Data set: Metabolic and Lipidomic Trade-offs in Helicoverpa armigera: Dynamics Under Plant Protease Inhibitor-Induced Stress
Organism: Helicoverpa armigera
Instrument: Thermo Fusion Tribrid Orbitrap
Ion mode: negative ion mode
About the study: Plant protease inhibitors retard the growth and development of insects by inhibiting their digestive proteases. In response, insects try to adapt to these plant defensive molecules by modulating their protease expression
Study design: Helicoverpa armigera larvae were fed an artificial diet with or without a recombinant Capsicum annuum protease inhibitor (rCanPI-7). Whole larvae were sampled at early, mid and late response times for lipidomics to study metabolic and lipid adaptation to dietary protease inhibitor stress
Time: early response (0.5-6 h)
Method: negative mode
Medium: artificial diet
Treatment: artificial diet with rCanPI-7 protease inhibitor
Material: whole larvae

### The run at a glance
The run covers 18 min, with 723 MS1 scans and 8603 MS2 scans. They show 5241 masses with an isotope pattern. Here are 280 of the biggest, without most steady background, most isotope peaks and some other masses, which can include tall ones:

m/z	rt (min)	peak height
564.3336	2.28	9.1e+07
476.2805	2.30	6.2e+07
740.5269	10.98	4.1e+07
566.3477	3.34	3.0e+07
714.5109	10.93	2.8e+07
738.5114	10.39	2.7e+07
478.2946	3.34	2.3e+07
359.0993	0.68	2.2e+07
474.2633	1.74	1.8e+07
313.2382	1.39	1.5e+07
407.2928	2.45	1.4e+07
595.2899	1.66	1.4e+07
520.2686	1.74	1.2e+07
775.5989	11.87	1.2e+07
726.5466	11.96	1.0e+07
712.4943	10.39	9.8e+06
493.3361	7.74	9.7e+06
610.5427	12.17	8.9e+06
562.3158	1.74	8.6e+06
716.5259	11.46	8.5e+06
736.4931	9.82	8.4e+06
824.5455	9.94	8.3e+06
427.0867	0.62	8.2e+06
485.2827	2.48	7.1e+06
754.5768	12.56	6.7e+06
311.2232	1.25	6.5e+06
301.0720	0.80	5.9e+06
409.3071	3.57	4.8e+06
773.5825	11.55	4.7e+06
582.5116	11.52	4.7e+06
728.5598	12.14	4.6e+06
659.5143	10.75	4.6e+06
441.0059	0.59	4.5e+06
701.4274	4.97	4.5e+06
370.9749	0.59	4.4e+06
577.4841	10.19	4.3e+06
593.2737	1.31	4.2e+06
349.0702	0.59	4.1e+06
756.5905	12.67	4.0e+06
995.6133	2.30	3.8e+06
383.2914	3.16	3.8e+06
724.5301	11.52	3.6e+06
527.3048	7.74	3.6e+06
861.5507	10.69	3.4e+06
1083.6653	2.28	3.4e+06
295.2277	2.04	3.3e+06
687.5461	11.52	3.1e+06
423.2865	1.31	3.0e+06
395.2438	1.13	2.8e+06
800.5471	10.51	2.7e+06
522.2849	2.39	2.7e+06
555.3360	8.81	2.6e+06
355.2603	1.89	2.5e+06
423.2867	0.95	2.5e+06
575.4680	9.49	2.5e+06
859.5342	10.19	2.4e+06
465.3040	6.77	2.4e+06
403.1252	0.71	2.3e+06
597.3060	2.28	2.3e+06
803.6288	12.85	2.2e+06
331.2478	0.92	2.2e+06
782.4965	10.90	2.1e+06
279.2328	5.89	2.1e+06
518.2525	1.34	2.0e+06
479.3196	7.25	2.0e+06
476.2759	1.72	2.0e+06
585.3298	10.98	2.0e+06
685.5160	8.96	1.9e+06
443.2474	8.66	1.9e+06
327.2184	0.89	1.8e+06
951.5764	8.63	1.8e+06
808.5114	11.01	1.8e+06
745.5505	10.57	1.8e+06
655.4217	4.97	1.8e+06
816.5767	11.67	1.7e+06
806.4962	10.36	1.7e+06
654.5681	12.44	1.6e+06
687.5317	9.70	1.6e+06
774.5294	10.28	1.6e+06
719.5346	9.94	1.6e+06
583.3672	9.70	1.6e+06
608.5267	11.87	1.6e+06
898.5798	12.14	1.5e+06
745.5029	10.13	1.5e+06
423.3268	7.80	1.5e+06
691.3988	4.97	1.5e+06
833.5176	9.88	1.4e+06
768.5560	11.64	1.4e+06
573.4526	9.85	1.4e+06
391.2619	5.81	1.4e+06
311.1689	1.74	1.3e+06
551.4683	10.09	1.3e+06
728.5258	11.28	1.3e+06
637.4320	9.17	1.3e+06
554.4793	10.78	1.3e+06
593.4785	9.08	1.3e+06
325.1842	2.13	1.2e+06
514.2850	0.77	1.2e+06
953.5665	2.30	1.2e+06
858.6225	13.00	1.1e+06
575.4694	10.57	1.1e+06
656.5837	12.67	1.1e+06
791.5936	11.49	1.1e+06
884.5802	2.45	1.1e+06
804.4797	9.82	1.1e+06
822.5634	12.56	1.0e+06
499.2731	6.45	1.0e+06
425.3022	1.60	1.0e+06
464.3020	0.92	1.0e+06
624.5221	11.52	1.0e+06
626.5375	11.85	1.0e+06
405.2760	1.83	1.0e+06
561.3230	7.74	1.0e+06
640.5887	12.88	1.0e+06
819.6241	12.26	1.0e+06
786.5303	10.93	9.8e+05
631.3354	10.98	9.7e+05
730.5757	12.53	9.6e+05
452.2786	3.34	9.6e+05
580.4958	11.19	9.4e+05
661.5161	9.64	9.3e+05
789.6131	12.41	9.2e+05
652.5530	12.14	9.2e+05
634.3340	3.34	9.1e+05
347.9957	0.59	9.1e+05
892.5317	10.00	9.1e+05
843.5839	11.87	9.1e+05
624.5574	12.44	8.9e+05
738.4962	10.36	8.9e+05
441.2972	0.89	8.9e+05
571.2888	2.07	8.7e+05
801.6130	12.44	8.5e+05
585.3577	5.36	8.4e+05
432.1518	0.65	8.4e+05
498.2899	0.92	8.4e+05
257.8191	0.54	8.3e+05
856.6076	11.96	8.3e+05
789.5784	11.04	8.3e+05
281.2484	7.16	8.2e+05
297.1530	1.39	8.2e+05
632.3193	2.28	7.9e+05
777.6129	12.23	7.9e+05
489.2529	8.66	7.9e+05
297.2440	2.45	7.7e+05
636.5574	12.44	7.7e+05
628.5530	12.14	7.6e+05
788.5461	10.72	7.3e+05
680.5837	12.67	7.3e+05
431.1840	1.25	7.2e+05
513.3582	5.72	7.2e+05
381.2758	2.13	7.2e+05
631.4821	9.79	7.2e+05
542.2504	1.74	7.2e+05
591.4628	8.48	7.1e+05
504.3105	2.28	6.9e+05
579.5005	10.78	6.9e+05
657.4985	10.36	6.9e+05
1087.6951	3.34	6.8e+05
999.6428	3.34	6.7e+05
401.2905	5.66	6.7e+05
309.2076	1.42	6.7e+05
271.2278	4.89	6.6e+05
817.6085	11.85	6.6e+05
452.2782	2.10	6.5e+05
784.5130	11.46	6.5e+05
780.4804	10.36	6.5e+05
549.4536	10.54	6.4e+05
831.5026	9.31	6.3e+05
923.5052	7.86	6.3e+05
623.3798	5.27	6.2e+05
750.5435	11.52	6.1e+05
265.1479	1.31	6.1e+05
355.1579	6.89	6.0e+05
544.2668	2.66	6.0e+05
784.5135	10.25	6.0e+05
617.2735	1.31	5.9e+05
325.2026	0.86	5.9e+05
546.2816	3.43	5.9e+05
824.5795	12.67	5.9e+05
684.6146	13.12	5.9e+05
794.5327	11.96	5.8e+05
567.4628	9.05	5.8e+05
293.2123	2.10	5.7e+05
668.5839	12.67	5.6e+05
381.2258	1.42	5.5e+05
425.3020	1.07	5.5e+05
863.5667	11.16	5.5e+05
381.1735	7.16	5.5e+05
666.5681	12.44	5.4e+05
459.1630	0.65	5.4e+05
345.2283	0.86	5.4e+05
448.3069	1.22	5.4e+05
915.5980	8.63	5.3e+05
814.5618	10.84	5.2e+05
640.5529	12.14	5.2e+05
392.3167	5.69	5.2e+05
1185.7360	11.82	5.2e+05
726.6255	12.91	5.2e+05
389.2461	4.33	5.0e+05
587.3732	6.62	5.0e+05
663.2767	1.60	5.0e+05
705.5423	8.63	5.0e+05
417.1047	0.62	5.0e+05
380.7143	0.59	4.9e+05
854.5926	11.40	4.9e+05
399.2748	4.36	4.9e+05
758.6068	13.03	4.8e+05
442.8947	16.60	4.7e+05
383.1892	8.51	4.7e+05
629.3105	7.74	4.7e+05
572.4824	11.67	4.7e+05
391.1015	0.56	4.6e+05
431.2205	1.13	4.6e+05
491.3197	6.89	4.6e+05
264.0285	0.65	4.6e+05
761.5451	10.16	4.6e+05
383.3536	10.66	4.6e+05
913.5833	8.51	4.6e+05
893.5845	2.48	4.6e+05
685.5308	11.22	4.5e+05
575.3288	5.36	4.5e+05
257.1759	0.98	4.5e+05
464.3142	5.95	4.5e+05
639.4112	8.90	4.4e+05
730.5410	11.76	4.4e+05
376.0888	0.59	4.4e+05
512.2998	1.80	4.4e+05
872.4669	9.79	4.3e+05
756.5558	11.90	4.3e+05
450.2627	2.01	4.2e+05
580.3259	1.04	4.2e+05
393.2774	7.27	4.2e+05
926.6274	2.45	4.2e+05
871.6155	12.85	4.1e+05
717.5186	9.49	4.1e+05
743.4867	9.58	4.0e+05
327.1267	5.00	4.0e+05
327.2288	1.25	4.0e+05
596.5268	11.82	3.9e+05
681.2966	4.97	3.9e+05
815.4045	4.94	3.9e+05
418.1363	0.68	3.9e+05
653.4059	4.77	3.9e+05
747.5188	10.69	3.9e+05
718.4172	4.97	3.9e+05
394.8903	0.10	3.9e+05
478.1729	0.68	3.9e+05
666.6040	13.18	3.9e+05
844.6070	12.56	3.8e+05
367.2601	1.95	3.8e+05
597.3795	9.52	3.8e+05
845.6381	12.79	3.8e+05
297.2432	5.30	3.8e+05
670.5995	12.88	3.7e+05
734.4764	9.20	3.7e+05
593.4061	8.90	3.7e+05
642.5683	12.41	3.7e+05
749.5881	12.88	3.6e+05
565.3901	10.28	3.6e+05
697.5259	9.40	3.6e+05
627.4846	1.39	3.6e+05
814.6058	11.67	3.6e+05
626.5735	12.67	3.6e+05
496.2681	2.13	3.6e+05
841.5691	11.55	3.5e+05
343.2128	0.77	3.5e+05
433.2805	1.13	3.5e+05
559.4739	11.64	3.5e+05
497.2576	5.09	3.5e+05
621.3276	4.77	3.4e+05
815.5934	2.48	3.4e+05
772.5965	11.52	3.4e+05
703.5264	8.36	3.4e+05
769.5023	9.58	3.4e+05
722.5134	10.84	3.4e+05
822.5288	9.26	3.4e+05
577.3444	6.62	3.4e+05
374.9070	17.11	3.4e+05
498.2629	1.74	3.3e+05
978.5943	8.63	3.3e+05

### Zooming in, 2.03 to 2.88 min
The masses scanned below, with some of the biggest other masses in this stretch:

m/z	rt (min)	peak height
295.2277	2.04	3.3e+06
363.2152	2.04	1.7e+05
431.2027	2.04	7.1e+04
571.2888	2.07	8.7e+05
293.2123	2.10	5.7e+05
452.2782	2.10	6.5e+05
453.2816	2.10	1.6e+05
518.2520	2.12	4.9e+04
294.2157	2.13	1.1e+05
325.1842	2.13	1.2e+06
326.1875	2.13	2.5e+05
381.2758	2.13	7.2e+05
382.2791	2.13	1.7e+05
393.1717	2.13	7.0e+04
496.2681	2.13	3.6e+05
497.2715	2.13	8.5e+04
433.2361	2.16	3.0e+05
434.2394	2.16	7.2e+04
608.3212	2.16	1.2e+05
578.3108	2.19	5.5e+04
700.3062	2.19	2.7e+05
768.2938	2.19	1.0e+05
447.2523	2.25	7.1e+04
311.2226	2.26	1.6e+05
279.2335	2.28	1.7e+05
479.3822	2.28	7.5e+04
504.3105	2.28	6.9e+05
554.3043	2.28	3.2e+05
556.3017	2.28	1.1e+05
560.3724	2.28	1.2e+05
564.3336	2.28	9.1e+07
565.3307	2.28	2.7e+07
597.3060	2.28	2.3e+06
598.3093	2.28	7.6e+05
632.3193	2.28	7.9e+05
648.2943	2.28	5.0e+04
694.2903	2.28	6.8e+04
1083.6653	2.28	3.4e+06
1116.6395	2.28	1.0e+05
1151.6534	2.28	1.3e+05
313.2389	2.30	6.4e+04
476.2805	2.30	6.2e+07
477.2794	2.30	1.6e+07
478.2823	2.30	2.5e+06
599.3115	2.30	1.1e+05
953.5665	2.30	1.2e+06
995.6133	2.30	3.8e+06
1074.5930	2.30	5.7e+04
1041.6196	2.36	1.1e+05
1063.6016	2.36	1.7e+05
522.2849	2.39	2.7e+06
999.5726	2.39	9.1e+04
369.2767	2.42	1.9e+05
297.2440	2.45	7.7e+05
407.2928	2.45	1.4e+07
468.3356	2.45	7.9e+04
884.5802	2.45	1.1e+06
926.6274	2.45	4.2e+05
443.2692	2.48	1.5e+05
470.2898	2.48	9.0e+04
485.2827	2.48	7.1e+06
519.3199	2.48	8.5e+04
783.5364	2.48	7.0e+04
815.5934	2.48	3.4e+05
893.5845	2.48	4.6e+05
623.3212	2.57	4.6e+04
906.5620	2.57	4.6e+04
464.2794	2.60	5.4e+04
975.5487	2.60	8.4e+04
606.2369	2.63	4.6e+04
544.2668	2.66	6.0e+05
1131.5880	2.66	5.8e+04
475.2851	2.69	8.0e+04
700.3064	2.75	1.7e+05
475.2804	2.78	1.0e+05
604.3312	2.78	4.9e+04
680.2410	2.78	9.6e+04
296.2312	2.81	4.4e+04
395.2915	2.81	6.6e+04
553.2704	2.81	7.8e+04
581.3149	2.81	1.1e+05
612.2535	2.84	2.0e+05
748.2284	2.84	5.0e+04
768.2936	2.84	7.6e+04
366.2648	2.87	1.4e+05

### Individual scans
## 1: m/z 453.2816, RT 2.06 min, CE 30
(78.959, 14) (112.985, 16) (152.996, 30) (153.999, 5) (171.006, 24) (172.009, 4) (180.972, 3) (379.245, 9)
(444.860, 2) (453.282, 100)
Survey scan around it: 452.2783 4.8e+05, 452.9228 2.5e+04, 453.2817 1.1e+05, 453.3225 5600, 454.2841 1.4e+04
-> Composition C21H43NO7P-; not identified further. What was isolated is the M+1 isotope of that ion.

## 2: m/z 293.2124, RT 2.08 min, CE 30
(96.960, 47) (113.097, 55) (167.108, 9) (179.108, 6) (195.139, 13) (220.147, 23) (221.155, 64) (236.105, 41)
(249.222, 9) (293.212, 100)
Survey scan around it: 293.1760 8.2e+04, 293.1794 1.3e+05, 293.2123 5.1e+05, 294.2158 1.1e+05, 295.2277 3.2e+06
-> A weak lead: FA 18:3;O, C18H30O3, [M-H]-.
Peak formulas, by exact mass:
m/z 113.097 C7H13O-
m/z 167.108 C10H15O2-
m/z 179.108 C11H15O2-
m/z 195.139 C12H19O2- loss of C6H10O
m/z 220.147 C14H20O2-•
m/z 221.155 C14H21O2- loss of C4H8O
m/z 249.222 C17H29O- loss of CO2
m/z 293.212 C18H29O3- precursor

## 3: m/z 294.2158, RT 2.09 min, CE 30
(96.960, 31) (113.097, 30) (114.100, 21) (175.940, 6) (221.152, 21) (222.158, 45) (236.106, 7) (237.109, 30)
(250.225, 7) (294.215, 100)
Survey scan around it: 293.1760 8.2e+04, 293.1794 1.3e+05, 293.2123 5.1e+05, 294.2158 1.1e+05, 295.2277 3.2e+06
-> Composition C18H29O3-; not identified further. What was isolated is the M+1 isotope of that ion.

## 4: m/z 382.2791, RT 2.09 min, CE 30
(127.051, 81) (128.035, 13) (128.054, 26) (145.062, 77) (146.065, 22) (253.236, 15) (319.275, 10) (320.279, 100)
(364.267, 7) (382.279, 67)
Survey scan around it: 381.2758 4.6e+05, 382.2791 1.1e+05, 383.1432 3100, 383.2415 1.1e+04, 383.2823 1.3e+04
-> Composition C21H37N2O4-; not identified further. What was isolated is the M+1 isotope of that ion.

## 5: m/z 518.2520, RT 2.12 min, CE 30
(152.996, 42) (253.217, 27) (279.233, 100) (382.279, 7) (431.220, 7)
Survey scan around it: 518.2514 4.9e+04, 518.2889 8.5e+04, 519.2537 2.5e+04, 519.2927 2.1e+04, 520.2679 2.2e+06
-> Probably LPS 18:3, C24H42NO9P, as [M-H]-. This scan alone may not settle the call. The spectrum may be mixed.
Peak formulas, by exact mass:
m/z 152.996 C3H6O5P-
m/z 253.217 C16H29O2-
m/z 279.233 C18H31O2-
m/z 431.220 C21H36O7P- loss of C3H5NO2

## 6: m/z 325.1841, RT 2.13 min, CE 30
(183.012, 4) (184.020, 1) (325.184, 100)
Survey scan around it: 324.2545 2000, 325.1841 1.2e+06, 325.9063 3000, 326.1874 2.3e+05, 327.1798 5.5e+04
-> C18H29O3S-; most likely C18H30O3S as [M-H]-. No structure assigned.
Possible structures for C18H30O3S [M-H]- (probability):
0.18 4-dodecan-2-ylbenzenesulfonic acid, CCCCCCCCCCC(C)c1ccc(S(=O)(=O)O)cc1
0.12 4-dodecan-3-ylbenzenesulfonic acid, CCCCCCCCCC(CC)c1ccc(S(=O)(=O)O)cc1
0.05 4-dodecan-4-ylbenzenesulfonic acid, CCCCCCCCC(CCC)c1ccc(S(=O)(=O)O)cc1
0.03 4-dodecan-5-ylbenzenesulfonic acid, CCCCCCCC(CCCC)c1ccc(S(=O)(=O)O)cc1
0.62 other
Peak formulas, by exact mass:
m/z 183.012 C8H7O3S-
m/z 184.020 C8H8O3S-•
m/z 325.184 C18H29O3S- precursor

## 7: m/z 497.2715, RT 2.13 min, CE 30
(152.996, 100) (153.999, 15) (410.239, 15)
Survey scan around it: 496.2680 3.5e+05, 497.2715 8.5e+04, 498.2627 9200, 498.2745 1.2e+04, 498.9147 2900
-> Composition C22H43NO9P-; not identified further. What was isolated is the M+1 isotope of that ion.

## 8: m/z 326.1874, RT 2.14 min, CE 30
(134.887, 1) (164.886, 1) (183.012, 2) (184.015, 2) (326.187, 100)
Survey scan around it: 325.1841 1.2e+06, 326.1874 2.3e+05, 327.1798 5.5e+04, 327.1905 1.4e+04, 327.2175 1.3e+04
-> Composition C18H29O3S-; not identified further. What was isolated is the M+1 isotope of that ion.

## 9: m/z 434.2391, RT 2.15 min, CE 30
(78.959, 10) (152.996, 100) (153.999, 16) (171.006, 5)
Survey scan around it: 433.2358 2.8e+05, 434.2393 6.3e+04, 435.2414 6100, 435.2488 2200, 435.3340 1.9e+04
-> Probably LPA 18:2, C21H39O7P, as [M-H]-. What was isolated is the M+1 isotope of that ion.

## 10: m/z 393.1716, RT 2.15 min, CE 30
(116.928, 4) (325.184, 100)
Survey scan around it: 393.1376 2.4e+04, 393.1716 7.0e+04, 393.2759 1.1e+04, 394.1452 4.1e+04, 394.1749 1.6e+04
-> Appears at about the same time as scan 6, and the two masses fit one molecule, C18H30O3S, as [M-H]- there and [M-H+HCOONa]- here. So this ion is probably C19H30NaO5S-.
Peak formulas, by exact mass:
m/z 325.184 C18H29O3S- loss of CHNaO2

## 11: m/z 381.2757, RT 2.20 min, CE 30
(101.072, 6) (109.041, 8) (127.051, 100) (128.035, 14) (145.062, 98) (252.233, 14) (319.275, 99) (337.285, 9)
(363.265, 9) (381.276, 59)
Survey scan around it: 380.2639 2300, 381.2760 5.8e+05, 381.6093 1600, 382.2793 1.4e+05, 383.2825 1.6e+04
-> A weak lead: FA 16:1 amide of glutamine, C21H38N2O4, [M-H]-.
Peak formulas, by exact mass:
m/z 101.072 C4H9N2O-
m/z 109.041 C5H5N2O-
m/z 127.051 C5H7N2O2-
m/z 128.035 C5H6NO3-
m/z 145.062 C5H9N2O3-
m/z 252.233 C16H30NO-
m/z 319.275 C20H35N2O- loss of CH2O3
m/z 337.285 C20H37N2O2- loss of CO2
m/z 363.265 C21H35N2O3- loss of H2O
m/z 381.276 C21H37N2O4- precursor

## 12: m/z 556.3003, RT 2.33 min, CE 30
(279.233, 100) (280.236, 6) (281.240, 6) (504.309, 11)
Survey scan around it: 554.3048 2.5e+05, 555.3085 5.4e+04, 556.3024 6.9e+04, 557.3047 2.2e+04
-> Best ion formula, uncertain: C26H50ClNO7P-. What was isolated is the M+2 isotope of that ion.

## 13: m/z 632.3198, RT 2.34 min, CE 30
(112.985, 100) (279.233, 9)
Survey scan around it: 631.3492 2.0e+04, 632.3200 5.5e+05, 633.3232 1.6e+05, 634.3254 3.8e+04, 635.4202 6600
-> Composition C28H52NNaO11P-; not identified further. Another ion of the same compound would help confirm this.
Peak formulas, by exact mass:
m/z 112.985 C2H2NaO4-
m/z 279.233 C18H31O2-

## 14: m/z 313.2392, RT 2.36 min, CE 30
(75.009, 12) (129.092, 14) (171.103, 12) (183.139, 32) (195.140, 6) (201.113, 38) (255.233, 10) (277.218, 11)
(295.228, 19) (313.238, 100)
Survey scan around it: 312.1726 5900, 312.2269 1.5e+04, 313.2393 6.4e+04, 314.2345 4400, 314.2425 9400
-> Composition C18H33O4-; not identified further.
Peak formulas, by exact mass:
m/z 75.009 C2H3O3-
m/z 129.092 C7H13O2-
m/z 171.103 C9H15O3-
m/z 183.139 C11H19O2-
m/z 195.140 C12H19O2-
m/z 201.113 C10H17O4-
m/z 255.233 C16H31O2- loss of C2H2O2
m/z 277.218 C18H29O2- loss of 2 H2O
m/z 295.228 C18H31O3- loss of H2O
m/z 313.238 C18H33O4- precursor

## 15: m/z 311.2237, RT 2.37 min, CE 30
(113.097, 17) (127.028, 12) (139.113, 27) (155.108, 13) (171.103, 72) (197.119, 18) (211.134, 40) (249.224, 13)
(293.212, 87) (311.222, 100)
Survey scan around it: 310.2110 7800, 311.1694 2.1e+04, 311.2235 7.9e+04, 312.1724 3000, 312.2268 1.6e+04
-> Composition C18H31O4-; not identified further. May be an in-source fragment.
Peak formulas, by exact mass:
m/z 113.097 C7H13O-
m/z 139.113 C9H15O-
m/z 155.108 C9H15O2-
m/z 171.103 C9H15O3-
m/z 197.119 C11H17O3-
m/z 211.134 C12H19O3-
m/z 293.212 C18H29O3- loss of H2O
m/z 311.222 C18H31O4- precursor

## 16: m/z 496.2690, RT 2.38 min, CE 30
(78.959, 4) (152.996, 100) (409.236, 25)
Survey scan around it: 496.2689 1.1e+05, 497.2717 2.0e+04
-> Composition C22H43NO9P-; not identified further.
Peak formulas, by exact mass:
m/z 78.959 O3P-
m/z 152.996 C3H6O5P-
m/z 409.236 C19H38O7P- loss of C3H5NO2

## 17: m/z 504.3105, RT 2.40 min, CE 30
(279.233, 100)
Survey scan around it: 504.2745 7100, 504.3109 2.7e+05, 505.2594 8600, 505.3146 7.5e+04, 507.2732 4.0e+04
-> C25H47NO7P-; most likely C25H48NO7P as [M-H]-. No structure assigned.
Possible structures for C25H48NO7P [M-H]- (probability):
0.13 CCCCCC=CCC=CCCCCCCCC(=O)OCC(O)COP(=O)(O)OCCN(C)C (in silico)
0.13 CCCCCC=CCC=CCCCCCCCC(=O)OC(CO)COP(=O)(O)OCCN(C)C
0.74 other
Peak formulas, by exact mass:
m/z 279.233 C18H31O2-

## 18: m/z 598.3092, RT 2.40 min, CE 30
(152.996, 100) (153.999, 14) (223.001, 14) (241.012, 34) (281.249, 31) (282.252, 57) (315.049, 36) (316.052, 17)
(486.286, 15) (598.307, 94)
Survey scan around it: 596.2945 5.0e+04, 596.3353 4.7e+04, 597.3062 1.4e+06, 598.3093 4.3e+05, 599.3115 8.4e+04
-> Composition C27H50O12P-; not identified further. What was isolated is the M+1 isotope of that ion.

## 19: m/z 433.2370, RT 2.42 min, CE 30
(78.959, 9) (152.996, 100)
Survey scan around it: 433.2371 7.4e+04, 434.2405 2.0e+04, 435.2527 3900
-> Composition C21H38O7P-; not identified further.
Peak formulas, by exact mass:
m/z 78.959 O3P-
m/z 152.996 C3H6O5P-

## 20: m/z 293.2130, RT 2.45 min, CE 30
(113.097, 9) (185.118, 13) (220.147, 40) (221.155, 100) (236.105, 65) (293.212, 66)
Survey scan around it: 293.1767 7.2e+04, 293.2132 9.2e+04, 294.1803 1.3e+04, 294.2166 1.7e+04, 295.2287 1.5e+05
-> C18H29O3-; most likely C18H30O3 as [M-H]-. No structure assigned.
Peak formulas, by exact mass:
m/z 113.097 C7H13O-
m/z 185.118 C10H17O3-
m/z 220.147 C14H20O2-•
m/z 221.155 C14H21O2- loss of C4H8O
m/z 293.212 C18H29O3- precursor

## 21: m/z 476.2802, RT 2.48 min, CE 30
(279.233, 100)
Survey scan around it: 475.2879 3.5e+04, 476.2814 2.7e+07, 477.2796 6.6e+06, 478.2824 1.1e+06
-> C23H43NO7P-; most likely C23H44NO7P as [M-H]-. No structure assigned.
Peak formulas, by exact mass:
m/z 279.233 C18H31O2-

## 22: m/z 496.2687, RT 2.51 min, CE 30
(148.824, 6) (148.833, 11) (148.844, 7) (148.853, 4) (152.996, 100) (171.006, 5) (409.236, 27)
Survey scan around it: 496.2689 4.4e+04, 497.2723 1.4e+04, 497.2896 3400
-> Composition C22H43NO9P-; not identified further.
Peak formulas, by exact mass:
m/z 152.996 C3H6O5P-
m/z 171.006 C3H8O6P-
m/z 409.236 C19H38O7P- loss of C3H5NO2

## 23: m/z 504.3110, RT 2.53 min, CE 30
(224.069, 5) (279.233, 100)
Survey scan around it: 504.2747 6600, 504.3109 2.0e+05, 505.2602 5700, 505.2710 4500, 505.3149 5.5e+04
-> C25H47NO7P-; most likely C25H48NO7P as [M-H]-. No structure assigned.
Possible structures for C25H48NO7P [M-H]- (probability):
0.13 CCCCCC=CCC=CCCCCCCCC(=O)OCC(O)COP(=O)(O)OCCN(C)C (in silico)
0.13 CCCCCC=CCC=CCCCCCCCC(=O)OC(CO)COP(=O)(O)OCCN(C)C
0.74 other
Peak formulas, by exact mass:
m/z 224.069 C7H15NO5P-
m/z 279.233 C18H31O2-

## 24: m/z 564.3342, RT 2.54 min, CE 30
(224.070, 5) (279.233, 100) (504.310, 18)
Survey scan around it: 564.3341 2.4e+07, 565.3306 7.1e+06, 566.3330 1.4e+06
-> C27H51NO9P-; most likely C26H50NO7P as [M+HCOO]-. No structure assigned.
Peak formulas, by exact mass:
m/z 224.070 C7H15NO5P-
m/z 279.233 C18H31O2-
m/z 504.310 C25H47NO7P- loss of C2H4O2

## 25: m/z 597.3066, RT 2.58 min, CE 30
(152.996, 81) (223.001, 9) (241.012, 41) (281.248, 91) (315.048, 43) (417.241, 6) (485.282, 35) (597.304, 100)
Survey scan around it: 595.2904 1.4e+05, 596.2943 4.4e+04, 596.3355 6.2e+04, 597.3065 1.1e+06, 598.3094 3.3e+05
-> LPI 18:1, C27H51O12P, [M-H]-; lysophosphatidylinositol by its class-specific fragments.
Peak formulas, by exact mass:
m/z 152.996 C3H6O5P-
m/z 223.001 C6H8O7P-
m/z 241.012 C6H10O8P-
m/z 281.248 C18H33O2-
m/z 315.048 C9H16O10P-
m/z 417.241 C21H38O6P-
m/z 597.304 C27H50O12P- precursor

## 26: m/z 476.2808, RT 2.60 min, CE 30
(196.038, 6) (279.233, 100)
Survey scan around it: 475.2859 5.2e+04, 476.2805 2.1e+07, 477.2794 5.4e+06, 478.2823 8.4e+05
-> C23H43NO7P-; most likely C23H44NO7P as [M-H]-. No structure assigned.
Peak formulas, by exact mass:
m/z 196.038 C5H11NO5P-
m/z 279.233 C18H31O2-

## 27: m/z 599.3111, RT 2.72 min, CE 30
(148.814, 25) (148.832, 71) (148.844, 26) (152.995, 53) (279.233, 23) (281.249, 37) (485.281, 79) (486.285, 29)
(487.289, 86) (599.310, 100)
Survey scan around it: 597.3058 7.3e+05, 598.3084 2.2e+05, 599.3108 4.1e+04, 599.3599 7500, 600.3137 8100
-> Best ion formula, uncertain: C27H50O12P-. What was isolated is the M+2 isotope of that ion.

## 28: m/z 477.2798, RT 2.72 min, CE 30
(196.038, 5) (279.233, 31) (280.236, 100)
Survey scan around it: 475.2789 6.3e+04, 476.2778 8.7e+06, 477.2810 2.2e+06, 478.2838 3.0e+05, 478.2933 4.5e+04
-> Composition C23H43NO7P-; not identified further. What was isolated is the M+1 isotope of that ion.

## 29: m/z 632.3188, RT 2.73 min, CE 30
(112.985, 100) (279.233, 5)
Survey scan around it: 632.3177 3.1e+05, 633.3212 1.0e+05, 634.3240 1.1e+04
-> Comes out with scan 24, and together they fit one molecule, C26H50NO7P, as [M+HCOO]- there and [M+HCOO+HCOONa]- here. The ion is then C28H52NNaO11P-.
Peak formulas, by exact mass:
m/z 112.985 C2H2NaO4-
m/z 279.233 C18H31O2-

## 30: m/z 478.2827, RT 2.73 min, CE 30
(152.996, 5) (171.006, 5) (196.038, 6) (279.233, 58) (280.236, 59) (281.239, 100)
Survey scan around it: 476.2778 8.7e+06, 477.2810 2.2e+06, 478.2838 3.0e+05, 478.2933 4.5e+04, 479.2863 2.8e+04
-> Probably LPE 18:2, C23H44NO7P, as [M-H]-. What was isolated is the M+2 isotope of that ion.

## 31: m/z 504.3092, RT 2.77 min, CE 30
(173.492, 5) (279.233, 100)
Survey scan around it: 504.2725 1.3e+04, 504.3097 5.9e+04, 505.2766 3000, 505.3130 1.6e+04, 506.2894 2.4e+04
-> This mass peaks at the same time as that of scan 24, which has this ion among its fragments, so it may be a piece broken off in the ion source. From this scan alone: Composition C25H47NO7P-; not identified further. Another ion of the same compound would help confirm this.
Peak formulas, by exact mass:
m/z 279.233 C18H31O2-

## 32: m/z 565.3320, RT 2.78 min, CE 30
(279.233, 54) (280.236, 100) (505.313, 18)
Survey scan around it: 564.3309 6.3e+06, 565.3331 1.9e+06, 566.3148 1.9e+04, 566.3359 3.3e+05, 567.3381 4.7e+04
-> Composition C27H51NO9P-; not identified further. What was isolated is the M+1 isotope of that ion.

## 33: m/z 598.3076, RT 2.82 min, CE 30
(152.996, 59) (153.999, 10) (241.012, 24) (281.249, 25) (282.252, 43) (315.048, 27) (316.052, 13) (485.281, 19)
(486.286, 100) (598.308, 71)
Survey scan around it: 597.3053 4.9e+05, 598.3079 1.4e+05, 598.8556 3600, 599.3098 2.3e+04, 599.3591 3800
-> Composition C27H50O12P-; not identified further. What was isolated is the M+1 isotope of that ion.

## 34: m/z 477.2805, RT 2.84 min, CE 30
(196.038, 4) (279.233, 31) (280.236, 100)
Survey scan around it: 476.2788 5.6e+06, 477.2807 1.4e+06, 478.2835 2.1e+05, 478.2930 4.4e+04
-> Composition C23H43NO7P-; not identified further. What was isolated is the M+1 isotope of that ion.

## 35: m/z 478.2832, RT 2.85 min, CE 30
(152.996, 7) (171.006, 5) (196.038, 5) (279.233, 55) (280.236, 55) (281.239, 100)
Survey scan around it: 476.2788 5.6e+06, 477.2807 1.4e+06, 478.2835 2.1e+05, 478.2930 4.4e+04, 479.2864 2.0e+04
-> A weak lead: LPE 18:2, C23H44NO7P, [M-H]-. What was isolated is the M+2 isotope of that ion.

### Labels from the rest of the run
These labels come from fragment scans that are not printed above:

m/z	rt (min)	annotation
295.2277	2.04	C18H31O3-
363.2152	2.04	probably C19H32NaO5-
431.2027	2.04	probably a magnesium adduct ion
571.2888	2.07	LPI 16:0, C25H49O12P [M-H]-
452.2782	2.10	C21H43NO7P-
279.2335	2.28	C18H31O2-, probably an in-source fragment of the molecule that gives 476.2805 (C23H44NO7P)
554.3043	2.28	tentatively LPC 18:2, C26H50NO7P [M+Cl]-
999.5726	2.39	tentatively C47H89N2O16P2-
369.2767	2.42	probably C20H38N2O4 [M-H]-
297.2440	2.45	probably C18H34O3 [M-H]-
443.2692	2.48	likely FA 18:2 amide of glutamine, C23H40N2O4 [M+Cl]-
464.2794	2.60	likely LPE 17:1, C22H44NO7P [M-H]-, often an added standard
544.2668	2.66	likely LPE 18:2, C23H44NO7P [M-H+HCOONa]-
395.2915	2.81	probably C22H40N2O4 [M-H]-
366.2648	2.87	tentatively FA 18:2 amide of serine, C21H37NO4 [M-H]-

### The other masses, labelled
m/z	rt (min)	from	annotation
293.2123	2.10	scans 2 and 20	tentatively FA 18:3;O, C18H30O3 [M-H]-
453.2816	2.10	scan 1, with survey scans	probably an isotope peak of 452.2782
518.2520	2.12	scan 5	likely LPS 18:3, C24H42NO9P [M-H]- (the spectrum may be mixed)
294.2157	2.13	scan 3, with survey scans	probably an isotope peak of 293.2123
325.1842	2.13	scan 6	probably C18H30O3S [M-H]-
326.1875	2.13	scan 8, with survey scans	probably an isotope peak of 325.1842
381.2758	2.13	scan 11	tentatively FA 16:1 amide of glutamine, C21H38N2O4 [M-H]-
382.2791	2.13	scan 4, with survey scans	probably an isotope peak of 381.2758
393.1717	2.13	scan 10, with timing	probably [M-H+HCOONa]- of the molecule that gives 325.1842 (C18H30O3S)
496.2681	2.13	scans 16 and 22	C22H43NO9P-
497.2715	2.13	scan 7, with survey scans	probably an isotope peak of 496.2681
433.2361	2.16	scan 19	C21H38O7P-
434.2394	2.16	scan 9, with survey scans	probably an isotope peak of 433.2361
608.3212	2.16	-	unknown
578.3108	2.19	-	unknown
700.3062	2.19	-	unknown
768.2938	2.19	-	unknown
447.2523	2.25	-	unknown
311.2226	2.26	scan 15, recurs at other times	C18H31O4- (perhaps background, or a peak's tail)
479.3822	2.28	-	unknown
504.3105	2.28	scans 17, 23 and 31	probably C25H48NO7P [M-H]-
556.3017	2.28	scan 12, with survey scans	probably an isotope peak of 554.3043
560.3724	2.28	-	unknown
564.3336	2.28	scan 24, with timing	probably [M+HCOO]- of the molecule that gives 554.3043 (tentatively LPC 18:2)
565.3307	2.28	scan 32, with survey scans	probably an isotope peak of 564.3336
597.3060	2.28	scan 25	LPI 18:1, C27H51O12P [M-H]-
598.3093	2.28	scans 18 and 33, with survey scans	probably an isotope peak of 597.3060
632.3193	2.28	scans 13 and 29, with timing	probably C28H52NNaO11P-, though it may just be [M+CF3COO]- of the molecule that gives 554.3043 (tentatively LPC 18:2)
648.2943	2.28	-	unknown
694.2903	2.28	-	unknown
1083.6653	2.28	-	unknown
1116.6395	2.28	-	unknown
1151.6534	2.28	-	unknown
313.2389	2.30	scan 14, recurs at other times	C18H33O4- (perhaps background, or a peak's tail)
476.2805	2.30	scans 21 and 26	probably C23H44NO7P [M-H]-
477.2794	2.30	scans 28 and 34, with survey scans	probably an isotope peak of 476.2805
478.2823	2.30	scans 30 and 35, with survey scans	probably an isotope peak of 476.2805
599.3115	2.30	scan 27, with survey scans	probably an isotope peak of 597.3060
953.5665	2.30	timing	probably [2M-H]- of the molecule that gives 476.2805 (C23H44NO7P)
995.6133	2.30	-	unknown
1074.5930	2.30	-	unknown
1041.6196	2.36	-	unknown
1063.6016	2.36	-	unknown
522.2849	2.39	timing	probably [M+HCOO]- of the molecule that gives 476.2805 (C23H44NO7P)
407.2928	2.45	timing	probably [M-H]- of the molecule that gives 443.2692 (likely FA 18:2 amide of glutamine)
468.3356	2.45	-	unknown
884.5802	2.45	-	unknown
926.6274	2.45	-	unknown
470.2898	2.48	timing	probably [M+NO3]- of the molecule that gives 443.2692 (likely FA 18:2 amide of glutamine)
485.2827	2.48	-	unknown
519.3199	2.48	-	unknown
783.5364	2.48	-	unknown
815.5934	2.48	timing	probably [2M-H]- of the molecule that gives 443.2692 (likely FA 18:2 amide of glutamine)
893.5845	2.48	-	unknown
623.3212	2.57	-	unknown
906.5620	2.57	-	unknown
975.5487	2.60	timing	probably [2M+Na-2H]- of the molecule that gives 544.2668 (likely LPE 18:2)
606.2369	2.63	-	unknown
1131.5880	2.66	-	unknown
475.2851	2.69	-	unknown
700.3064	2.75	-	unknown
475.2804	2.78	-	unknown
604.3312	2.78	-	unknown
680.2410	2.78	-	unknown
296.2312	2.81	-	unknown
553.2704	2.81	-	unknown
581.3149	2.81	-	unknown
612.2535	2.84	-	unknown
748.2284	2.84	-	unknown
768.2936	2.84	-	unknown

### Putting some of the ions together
- At 2.13 min, 2 masses probably come from one molecule, C18H30O3S: 325.1842 [M-H]- and 393.1717 [M-H+HCOONa]-.
- At 2.28 min, 2 masses probably come from one molecule, tentatively LPC 18:2 (C26H50NO7P): 554.3043 [M+Cl]- and 564.3336 [M+HCOO]-.
- At 2.30 min, 4 masses probably come from one molecule, C23H44NO7P: 476.2805 [M-H]-, 522.2849 [M+HCOO]-, 953.5665 [2M-H]- and 279.2335 fragment.
- At 2.48 min, 4 masses probably come from one molecule, likely FA 18:2 amide of glutamine (C23H40N2O4): 443.2692 [M+Cl]-, 407.2928 [M-H]-, 470.2898 [M+NO3]- and 815.5934 [2M-H]-.
- At 2.66 min, 2 masses probably come from one molecule, likely LPE 18:2 (C23H44NO7P): 544.2668 [M-H+HCOONa]- and 975.5487 [2M+Na-2H]-.